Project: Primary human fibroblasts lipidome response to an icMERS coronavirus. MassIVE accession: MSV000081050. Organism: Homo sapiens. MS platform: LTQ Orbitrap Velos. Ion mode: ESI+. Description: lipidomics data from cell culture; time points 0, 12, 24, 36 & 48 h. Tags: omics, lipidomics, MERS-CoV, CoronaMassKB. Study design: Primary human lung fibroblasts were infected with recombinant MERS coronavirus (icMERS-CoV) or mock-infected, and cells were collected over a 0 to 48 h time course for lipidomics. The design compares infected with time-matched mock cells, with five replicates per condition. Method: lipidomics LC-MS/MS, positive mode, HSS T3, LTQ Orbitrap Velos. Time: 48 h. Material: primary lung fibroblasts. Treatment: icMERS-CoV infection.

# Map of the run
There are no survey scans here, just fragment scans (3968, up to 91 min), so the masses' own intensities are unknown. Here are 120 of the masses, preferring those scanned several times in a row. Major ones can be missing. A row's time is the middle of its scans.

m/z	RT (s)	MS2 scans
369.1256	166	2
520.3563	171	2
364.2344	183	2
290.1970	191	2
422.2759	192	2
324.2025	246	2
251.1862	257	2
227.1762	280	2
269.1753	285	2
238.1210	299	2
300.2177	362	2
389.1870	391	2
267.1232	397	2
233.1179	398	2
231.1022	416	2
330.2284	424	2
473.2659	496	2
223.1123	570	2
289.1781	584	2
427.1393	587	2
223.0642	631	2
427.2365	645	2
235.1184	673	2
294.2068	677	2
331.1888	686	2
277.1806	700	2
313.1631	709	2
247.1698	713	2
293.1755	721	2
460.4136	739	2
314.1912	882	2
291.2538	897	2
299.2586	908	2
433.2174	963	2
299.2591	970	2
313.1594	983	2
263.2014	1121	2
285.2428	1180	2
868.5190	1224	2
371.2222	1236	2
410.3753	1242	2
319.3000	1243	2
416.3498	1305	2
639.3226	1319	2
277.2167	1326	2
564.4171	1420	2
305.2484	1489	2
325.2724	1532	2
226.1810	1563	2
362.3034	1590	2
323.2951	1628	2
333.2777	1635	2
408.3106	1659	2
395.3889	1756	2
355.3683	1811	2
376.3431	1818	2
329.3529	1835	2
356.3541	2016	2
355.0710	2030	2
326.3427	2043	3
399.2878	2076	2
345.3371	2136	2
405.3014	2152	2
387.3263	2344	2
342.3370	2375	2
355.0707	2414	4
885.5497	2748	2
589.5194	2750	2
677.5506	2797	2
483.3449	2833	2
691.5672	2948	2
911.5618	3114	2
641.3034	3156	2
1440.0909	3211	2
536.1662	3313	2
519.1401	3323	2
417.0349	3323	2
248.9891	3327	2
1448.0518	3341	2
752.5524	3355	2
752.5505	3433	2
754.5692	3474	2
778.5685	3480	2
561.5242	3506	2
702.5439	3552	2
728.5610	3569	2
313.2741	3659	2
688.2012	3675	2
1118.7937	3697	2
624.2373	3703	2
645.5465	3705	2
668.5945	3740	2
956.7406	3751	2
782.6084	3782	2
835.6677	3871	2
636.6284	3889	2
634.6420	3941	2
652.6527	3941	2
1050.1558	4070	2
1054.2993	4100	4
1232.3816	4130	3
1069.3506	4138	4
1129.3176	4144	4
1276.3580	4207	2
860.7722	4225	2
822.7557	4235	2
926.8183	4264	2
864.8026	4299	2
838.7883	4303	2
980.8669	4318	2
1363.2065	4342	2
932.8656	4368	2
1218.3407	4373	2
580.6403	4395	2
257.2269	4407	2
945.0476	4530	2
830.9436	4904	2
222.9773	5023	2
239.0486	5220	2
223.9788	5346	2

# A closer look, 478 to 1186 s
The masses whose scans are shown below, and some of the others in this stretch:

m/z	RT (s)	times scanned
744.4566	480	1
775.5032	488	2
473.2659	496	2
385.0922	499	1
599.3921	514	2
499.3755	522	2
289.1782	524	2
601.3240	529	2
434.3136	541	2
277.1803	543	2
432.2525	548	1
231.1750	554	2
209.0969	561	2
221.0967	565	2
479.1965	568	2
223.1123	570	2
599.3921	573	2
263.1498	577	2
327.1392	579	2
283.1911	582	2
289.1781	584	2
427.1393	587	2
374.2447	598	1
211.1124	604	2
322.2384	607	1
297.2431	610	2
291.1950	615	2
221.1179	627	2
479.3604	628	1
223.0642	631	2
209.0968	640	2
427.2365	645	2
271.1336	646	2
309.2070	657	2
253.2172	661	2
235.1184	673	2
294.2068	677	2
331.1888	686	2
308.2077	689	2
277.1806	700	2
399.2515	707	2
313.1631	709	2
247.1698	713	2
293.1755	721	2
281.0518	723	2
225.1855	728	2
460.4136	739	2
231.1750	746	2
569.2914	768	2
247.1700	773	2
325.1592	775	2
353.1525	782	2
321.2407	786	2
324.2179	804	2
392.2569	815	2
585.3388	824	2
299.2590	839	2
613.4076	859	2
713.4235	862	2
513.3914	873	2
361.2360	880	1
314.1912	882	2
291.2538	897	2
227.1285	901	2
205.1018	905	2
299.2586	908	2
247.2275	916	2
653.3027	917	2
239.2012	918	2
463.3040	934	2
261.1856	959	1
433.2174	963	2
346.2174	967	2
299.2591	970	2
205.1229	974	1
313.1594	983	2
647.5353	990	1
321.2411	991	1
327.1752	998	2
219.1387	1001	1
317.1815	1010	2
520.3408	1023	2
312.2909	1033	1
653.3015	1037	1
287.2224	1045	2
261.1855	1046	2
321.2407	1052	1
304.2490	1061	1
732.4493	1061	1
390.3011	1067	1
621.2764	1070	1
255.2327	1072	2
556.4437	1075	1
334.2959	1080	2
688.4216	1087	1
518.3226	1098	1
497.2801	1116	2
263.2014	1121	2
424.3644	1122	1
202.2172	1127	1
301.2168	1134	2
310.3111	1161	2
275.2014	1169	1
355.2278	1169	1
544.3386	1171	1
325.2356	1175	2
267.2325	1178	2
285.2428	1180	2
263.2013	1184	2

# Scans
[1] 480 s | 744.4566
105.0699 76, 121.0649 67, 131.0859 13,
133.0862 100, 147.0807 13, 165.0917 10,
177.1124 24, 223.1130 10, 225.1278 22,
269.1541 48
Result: Likely formula C38H62O13 ([M+NH4]+, ion C38H66NO13+).
Structure candidates for C38H62O13 [M+NH4]+, most likely first: OCCOCCOCCOCCOCCOCCOCCOCCOCCOCCOCCOCCOc1ccc(CCc2ccccc2)cc1 (in silico): 9%; CC(c1ccccc1)c1ccc(OCCOCCOCCOCCOCCOCCOCCOCCOCCOCCOCCOCCO)cc1 (in silico): 4%; OCCOCCOCCOCCOCCOCCOCCOCCOCCOCCOCCOCCOc1ccccc1CCc1ccccc1 (in silico): 3%; not listed: 84%
Peaks: 105.0699 = C8H9+; 121.0649 = C8H9O+; 131.0859 = C10H11+; 133.0862 = C6H13O3+; 147.0807 = C10H11O+; 165.0917 = C10H13O2+; 177.1124 = C8H17O4+; 223.1130 = C16H15O+; 225.1278 = C16H17O+; 269.1541 = C18H21O2+

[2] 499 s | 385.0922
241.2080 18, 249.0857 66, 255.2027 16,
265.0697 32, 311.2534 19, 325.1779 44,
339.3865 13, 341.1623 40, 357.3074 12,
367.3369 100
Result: Best ion formula, uncertain: C20H17O8+. A better scan would help confirm this. Some main peaks are unassigned, so the spectrum may be mixed.

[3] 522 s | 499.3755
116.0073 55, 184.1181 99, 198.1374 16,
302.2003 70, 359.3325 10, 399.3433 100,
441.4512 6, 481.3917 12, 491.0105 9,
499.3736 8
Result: Composition C27H51N2O6+; not identified further. A better scan would help confirm this. Some main peaks are unassigned, so the spectrum may be mixed.

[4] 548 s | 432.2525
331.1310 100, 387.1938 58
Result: Losses from the precursor: C2H7N to 387.1938. Candidate ion formulas, none certain: C21H39NO6P+ 0.32.

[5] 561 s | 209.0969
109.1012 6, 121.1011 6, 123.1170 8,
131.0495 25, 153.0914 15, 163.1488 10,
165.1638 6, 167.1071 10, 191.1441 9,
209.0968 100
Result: Tentatively Chalcone, O=C(C=Cc1ccccc1)c1ccccc1 (C15H12O, [M+H]+).

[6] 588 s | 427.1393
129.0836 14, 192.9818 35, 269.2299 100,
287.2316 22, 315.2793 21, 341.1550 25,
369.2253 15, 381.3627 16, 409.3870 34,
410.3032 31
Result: Best ion formula, uncertain: C23H23O8+. A better scan would help confirm this. Some main peaks are unassigned, so the spectrum may be mixed.

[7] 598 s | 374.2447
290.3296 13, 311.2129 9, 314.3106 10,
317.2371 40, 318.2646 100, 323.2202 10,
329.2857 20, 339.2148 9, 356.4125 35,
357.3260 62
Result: Best ion formula, uncertain: C21H32N3O3+. Another ion of the same compound would help confirm this. Some main peaks are unassigned, so the spectrum may be mixed.

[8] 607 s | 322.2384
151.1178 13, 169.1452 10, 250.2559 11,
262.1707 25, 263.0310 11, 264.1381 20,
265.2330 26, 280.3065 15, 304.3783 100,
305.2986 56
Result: Best ion formula, uncertain: C19H32NO3+. Some main peaks are unassigned, so the spectrum may be mixed.

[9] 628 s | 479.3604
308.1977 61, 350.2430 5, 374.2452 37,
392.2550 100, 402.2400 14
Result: Candidate ion formulas, none certain: C26H47N4O4+ 0.39.

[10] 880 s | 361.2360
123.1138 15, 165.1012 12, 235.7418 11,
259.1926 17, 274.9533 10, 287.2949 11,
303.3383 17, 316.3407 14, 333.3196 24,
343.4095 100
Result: Best ion formula, uncertain: C20H34NaO4+. Another ion of the same compound would help confirm this. Some main peaks are unassigned, so the spectrum may be mixed.

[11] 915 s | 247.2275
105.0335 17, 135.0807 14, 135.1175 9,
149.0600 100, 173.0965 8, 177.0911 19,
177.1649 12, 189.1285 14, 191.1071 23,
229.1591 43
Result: Not annotated.

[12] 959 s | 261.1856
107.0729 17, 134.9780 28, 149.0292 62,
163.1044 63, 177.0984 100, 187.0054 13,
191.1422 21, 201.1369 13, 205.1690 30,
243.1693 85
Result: Composition C17H25O2+; not identified further. A better scan would help confirm this. Some main peaks are unassigned, so the spectrum may be mixed.

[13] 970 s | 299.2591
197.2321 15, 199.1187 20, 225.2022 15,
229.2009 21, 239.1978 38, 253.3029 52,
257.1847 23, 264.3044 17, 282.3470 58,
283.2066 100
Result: Composition C18H35O3+; not identified further. A better scan would help confirm this. Some main peaks are unassigned, so the spectrum may be mixed.

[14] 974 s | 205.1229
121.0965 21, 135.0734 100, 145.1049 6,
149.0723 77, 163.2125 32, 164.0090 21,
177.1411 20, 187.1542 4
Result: Best ion formula, uncertain: C13H17O2+. A better scan would help confirm this. Some main peaks are unassigned, so the spectrum may be mixed.

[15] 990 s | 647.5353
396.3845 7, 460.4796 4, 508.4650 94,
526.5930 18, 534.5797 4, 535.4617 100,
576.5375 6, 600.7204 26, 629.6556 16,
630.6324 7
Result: Likely inorganic or metal-containing ion. A better scan would help confirm this.

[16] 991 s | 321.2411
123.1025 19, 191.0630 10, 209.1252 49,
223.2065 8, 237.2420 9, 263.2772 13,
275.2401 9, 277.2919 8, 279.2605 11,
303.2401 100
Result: Best ion formula, uncertain: C18H34NaO3+. Another ion of the same compound would help confirm this. Some main peaks are unassigned, so the spectrum may be mixed.

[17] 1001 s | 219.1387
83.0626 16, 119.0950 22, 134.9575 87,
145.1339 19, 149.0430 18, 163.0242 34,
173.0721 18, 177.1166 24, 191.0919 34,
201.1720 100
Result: Composition C14H19O2+; not identified further. A better scan would help confirm this. Some main peaks are unassigned, so the spectrum may be mixed.

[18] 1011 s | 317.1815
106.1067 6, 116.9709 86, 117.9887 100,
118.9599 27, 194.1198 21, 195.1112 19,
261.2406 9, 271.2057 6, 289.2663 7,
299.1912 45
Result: Best ion formula, uncertain: C13H25N4O5+. This spectrum alone may not be enough to confirm it. Some main peaks are unassigned, so the spectrum may be mixed.

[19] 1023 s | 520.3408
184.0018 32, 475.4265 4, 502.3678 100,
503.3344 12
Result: Composition C26H51NO7P+; not identified further. A better scan would help confirm this. Some main peaks are unassigned, so the spectrum may be mixed.

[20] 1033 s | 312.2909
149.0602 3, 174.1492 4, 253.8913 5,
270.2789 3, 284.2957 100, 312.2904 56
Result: Likely formula C19H37NO2 ([M+H]+, ion C19H38NO2+).
Structure candidates for C19H37NO2 [M+H]+, most likely first: N-formyloctadecanamide, CCCCCCCCCCCCCCCCCC(=O)NC=O: 16%; not listed: 84%
Peaks: 174.1492 = C9H20NO2+ (C10H18 lost); 284.2957 = C18H38NO+ (CO lost); 312.2904 = C19H38NO2+ precursor

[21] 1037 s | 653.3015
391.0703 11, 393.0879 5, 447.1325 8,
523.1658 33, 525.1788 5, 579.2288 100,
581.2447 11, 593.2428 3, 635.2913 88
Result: Losses from the precursor: H2O to 635.2913. Candidate ion formulas, none certain: C34H45N4O7S+ 0.14.

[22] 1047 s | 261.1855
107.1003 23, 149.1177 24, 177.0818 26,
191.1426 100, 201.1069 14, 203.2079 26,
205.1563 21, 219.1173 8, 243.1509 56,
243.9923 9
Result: Best ion formula, uncertain: C17H25O2+. Some main peaks are unassigned, so the spectrum may be mixed.

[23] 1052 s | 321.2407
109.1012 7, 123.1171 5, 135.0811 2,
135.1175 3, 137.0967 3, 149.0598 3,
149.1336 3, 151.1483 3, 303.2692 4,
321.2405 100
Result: Composition C18H34NaO3+; not identified further. Another ion of the same compound would help confirm this.
Peaks: 109.1012 = C8H13+; 123.1171 = C9H15+ (C9H19NaO3 lost); 135.0811 = C9H11O+; 135.1175 = C10H15+; 137.0967 = C9H13O+; 149.1336 = C11H17+; 151.1483 = C11H19+ (C7H15NaO3 lost); 321.2405 = C18H34NaO3+ precursor

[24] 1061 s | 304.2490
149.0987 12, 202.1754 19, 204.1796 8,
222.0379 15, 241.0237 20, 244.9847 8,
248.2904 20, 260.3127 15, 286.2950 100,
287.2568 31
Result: Best ion formula, uncertain: C16H34NO4+. A better scan would help confirm this. Some main peaks are unassigned, so the spectrum may be mixed.

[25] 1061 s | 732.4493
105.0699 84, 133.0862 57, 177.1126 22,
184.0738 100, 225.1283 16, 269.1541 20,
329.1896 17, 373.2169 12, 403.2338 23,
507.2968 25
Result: Low-mass fragments fit 133.0862 C6H13O3+, 105.0699 C8H9+. Commonly read as 133.0862 (polyethylene glycol unit), though other structures fit. Candidate ion formulas, none certain: C44H62NO8+ 0.32.

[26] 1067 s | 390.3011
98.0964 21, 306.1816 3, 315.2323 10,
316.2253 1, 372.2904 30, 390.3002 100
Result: Likely formula C24H39NO3 ([M+H]+, ion C24H40NO3+).
Peaks: 98.0964 = C6H12N+; 315.2323 = C21H31O2+ (C3H9NO lost); 372.2904 = C24H38NO2+ (H2O lost); 390.3002 = C24H40NO3+ precursor

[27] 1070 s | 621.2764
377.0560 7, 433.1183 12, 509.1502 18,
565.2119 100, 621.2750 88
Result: C28H45O15+ fits the precursor's mass; [M+H]+ of C28H44O15. Structure not assigned.
Peaks: 377.0560 = C10H17O15+; 433.1183 = C14H25O15+ (C14H20 lost); 509.1502 = C20H29O15+ (C8H16 lost); 565.2119 = C24H37O15+ (C4H8 lost); 621.2750 = C28H45O15+ precursor

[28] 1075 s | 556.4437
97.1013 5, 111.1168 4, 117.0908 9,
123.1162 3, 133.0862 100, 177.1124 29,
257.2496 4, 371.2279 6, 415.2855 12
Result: [M+NH4]+ of C28H58O9; a weak lead is Octaethylene glycol monododecyl ether, CCCCCCCCCCCCOCCOCCOCCOCCOCCOCCOCCOCCO or something close to it. Class: Organooxygen compounds.
Peaks: 97.1013 = C7H13+; 117.0908 = C6H13O2+; 133.0862 = C6H13O3+; 177.1124 = C8H17O4+; 371.2279 = C16H35O9+ (C12H27N lost)

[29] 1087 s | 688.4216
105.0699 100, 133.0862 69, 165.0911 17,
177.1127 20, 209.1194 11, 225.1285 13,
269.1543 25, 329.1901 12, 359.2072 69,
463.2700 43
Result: Low-mass fragments fit 133.0862 C6H13O3+, 105.0699 C8H9+. Commonly read as 133.0862 (polyethylene glycol unit), though other structures fit. Candidate ion formulas, none certain: C42H58NO7+ 0.25.

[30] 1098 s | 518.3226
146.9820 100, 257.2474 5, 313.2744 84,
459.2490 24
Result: Likely formula C24H50NO7P ([M+Na]+, ion C24H50NNaO7P+). Class: Glycerophospholipids.
Peaks: 146.9820 = C2H5NaO4P+; 257.2474 = C16H33O2+; 313.2744 = C19H37O3+; 459.2490 = C21H41NaO7P+ (C3H9N lost)

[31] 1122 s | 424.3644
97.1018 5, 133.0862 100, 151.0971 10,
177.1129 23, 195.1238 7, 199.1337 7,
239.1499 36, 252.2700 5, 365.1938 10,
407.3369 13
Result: Laureth-5, CCCCCCCCCCCCOCCOCCOCCOCCOCCO or a close isomer (C22H46O6, [M+NH4]+). Class: Organooxygen compounds.
Structure candidates for C22H46O6 [M+NH4]+, most likely first: Laureth-5, CCCCCCCCCCCCOCCOCCOCCOCCOCCO: 43%; not listed: 57%
Peaks: 97.1018 = C7H13+; 151.0971 = C6H15O4+; 195.1238 = C8H19O5+; 199.1337 = C11H19O3+; 239.1499 = C10H23O6+ (C12H27N lost); 407.3369 = C22H47O6+ (NH3 lost)

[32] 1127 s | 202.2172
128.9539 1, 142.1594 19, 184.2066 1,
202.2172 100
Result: Likely formula C12H27NO ([M+H]+, ion C12H28NO+).
Peaks: 142.1594 = C9H20N+ (C3H8O lost); 184.2066 = C12H26N+ (H2O lost); 202.2172 = C12H28NO+ precursor

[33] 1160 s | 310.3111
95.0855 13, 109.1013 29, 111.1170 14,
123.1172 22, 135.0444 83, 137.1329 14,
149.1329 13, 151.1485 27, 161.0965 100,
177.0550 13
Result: Best ion formula, uncertain: C20H40NO+.

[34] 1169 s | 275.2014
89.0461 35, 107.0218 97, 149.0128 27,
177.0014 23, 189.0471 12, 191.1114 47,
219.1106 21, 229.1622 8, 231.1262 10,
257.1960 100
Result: Composition C18H27O2+; not identified further. A better scan would help confirm this. Some main peaks are unassigned, so the spectrum may be mixed.

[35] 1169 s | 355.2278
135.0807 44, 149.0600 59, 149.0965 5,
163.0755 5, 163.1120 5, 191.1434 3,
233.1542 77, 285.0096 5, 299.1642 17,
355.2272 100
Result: Composition C23H31O3+; not identified further.
Peaks: 135.0807 = C9H11O+; 149.0600 = C9H9O2+; 149.0965 = C10H13O+; 163.0755 = C10H11O2+ (C13H20O lost); 163.1120 = C11H15O+ (C12H16O2 lost); 233.1542 = C15H21O2+ (C8H10O lost); 299.1642 = C19H23O3+ (C4H8 lost); 355.2272 = C23H31O3+ precursor

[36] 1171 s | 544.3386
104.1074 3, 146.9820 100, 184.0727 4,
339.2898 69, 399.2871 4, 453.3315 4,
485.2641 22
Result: Likely formula C26H52NO7P ([M+Na]+, ion C26H52NNaO7P+). Class: Glycerophospholipids.
Peaks: 146.9820 = C2H5NaO4P+; 339.2898 = C21H39O3+; 485.2641 = C23H43NaO7P+ (C3H9N lost)

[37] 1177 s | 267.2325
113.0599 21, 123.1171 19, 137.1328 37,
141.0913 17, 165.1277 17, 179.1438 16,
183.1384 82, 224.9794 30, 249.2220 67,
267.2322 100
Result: Composition C17H31O2+; not identified further.
Peaks: 113.0599 = C6H9O2+ (C11H22 lost); 123.1171 = C9H15+ (C8H16O2 lost); 137.1328 = C10H17+ (C7H14O2 lost); 141.0913 = C8H13O2+ (C9H18 lost); 165.1277 = C11H17O+ (C6H14O lost); 179.1438 = C12H19O+ (C5H12O lost); 183.1384 = C11H19O2+ (C6H12 lost); 249.2220 = C17H29O+ (H2O lost); 267.2322 = C17H31O2+ precursor

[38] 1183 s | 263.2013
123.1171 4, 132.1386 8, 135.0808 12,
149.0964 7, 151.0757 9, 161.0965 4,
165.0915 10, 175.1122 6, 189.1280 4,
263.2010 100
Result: Composition C17H27O2+; not identified further.
Peaks: 123.1171 = C9H15+ (C8H12O2 lost); 135.0808 = C9H11O+ (C8H16O lost); 149.0964 = C10H13O+ (C7H14O lost); 151.0757 = C9H11O2+ (C8H16 lost); 161.0965 = C11H13O+ (C6H14O lost); 165.0915 = C10H13O2+ (C7H14 lost); 175.1122 = C12H15O+ (C5H12O lost); 189.1280 = C13H17O+ (C4H10O lost); 263.2010 = C17H27O2+ precursor

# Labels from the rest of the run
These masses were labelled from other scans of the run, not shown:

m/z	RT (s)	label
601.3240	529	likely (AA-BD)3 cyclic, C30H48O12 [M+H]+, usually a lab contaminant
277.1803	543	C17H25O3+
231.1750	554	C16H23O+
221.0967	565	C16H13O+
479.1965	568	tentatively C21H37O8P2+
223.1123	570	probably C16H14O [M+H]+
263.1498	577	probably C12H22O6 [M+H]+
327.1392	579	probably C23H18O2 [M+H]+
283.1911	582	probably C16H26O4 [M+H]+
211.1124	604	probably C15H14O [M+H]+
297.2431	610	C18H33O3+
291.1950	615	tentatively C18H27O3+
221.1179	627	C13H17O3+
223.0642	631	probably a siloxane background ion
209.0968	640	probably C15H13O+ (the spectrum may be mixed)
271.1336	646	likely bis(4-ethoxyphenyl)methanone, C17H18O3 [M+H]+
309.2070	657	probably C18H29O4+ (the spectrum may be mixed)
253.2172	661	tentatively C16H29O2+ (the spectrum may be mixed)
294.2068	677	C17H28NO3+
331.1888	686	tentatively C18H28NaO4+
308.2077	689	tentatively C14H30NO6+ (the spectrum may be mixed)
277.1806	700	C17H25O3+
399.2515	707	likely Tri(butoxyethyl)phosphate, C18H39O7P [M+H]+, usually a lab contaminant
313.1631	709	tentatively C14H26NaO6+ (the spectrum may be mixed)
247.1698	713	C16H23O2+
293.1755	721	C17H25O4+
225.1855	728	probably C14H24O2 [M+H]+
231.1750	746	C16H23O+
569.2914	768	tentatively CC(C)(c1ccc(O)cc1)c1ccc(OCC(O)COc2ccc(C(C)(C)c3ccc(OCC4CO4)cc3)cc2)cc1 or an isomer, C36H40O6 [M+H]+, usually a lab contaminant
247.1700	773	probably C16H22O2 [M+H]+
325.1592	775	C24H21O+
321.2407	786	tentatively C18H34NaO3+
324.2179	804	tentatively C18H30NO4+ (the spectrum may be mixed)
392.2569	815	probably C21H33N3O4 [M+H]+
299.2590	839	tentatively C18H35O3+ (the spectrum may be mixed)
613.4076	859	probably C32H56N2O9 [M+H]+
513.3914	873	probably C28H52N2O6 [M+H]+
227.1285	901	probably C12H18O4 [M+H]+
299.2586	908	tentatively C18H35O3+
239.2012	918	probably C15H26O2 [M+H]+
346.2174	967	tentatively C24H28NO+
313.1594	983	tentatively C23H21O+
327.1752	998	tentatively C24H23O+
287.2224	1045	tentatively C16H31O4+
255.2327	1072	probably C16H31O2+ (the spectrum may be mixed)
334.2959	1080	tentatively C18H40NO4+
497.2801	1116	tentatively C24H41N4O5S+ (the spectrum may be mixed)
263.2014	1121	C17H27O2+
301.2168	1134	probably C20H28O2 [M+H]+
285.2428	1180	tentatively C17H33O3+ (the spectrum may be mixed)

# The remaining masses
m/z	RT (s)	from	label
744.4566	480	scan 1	probably C38H62O13 [M+NH4]+
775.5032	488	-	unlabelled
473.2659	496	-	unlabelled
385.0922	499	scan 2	tentatively C20H17O8+ (the spectrum may be mixed)
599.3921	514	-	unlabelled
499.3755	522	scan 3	probably C27H51N2O6+ (the spectrum may be mixed)
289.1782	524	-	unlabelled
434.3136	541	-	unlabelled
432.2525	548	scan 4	unlabelled
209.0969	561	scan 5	tentatively Chalcone, C15H12O [M+H]+
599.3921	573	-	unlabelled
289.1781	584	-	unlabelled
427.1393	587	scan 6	tentatively C23H23O8+ (the spectrum may be mixed)
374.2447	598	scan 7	tentatively C21H32N3O3+ (the spectrum may be mixed)
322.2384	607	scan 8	tentatively C19H32NO3+ (the spectrum may be mixed)
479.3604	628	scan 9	unlabelled
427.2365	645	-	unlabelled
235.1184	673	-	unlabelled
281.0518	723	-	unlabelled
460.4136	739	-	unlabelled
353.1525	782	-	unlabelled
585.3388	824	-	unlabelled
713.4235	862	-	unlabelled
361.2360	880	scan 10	tentatively C20H34NaO4+ (the spectrum may be mixed)
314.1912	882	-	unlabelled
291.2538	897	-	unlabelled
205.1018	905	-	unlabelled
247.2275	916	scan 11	unlabelled
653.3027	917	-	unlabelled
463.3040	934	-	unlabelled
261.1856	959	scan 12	probably C17H25O2+ (the spectrum may be mixed)
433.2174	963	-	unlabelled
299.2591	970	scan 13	probably C18H35O3+ (the spectrum may be mixed)
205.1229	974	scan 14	tentatively C13H17O2+ (the spectrum may be mixed)
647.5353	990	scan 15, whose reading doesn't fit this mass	unlabelled
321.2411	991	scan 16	tentatively C18H34NaO3+ (the spectrum may be mixed)
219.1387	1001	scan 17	probably C14H19O2+ (the spectrum may be mixed)
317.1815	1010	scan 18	tentatively C13H25N4O5+ (the spectrum may be mixed)
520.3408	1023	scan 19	probably C26H51NO7P+ (the spectrum may be mixed)
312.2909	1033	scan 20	probably C19H37NO2 [M+H]+
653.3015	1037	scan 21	unlabelled
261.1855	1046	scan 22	tentatively C17H25O2+ (the spectrum may be mixed)
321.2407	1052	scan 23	probably C18H34NaO3+
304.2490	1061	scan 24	tentatively C16H34NO4+ (the spectrum may be mixed)
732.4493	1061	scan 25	unlabelled
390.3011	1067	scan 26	probably C24H39NO3 [M+H]+
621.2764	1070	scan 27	probably C28H44O15 [M+H]+
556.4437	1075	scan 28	tentatively Octaethylene glycol monododecyl ether or an isomer, C28H58O9 [M+NH4]+, usually a lab contaminant
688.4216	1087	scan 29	unlabelled
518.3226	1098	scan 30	probably C24H50NO7P [M+Na]+
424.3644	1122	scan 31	Laureth-5 or an isomer, C22H46O6 [M+NH4]+, usually a lab contaminant
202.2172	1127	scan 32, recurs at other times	probably C12H27NO [M+H]+ (perhaps background, or a peak's tail)
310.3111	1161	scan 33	tentatively C20H40NO+
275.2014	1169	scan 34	probably C18H27O2+ (the spectrum may be mixed)
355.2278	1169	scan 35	C23H31O3+
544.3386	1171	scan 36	probably C26H52NO7P [M+Na]+
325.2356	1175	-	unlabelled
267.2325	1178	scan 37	C17H31O2+
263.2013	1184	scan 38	C17H27O2+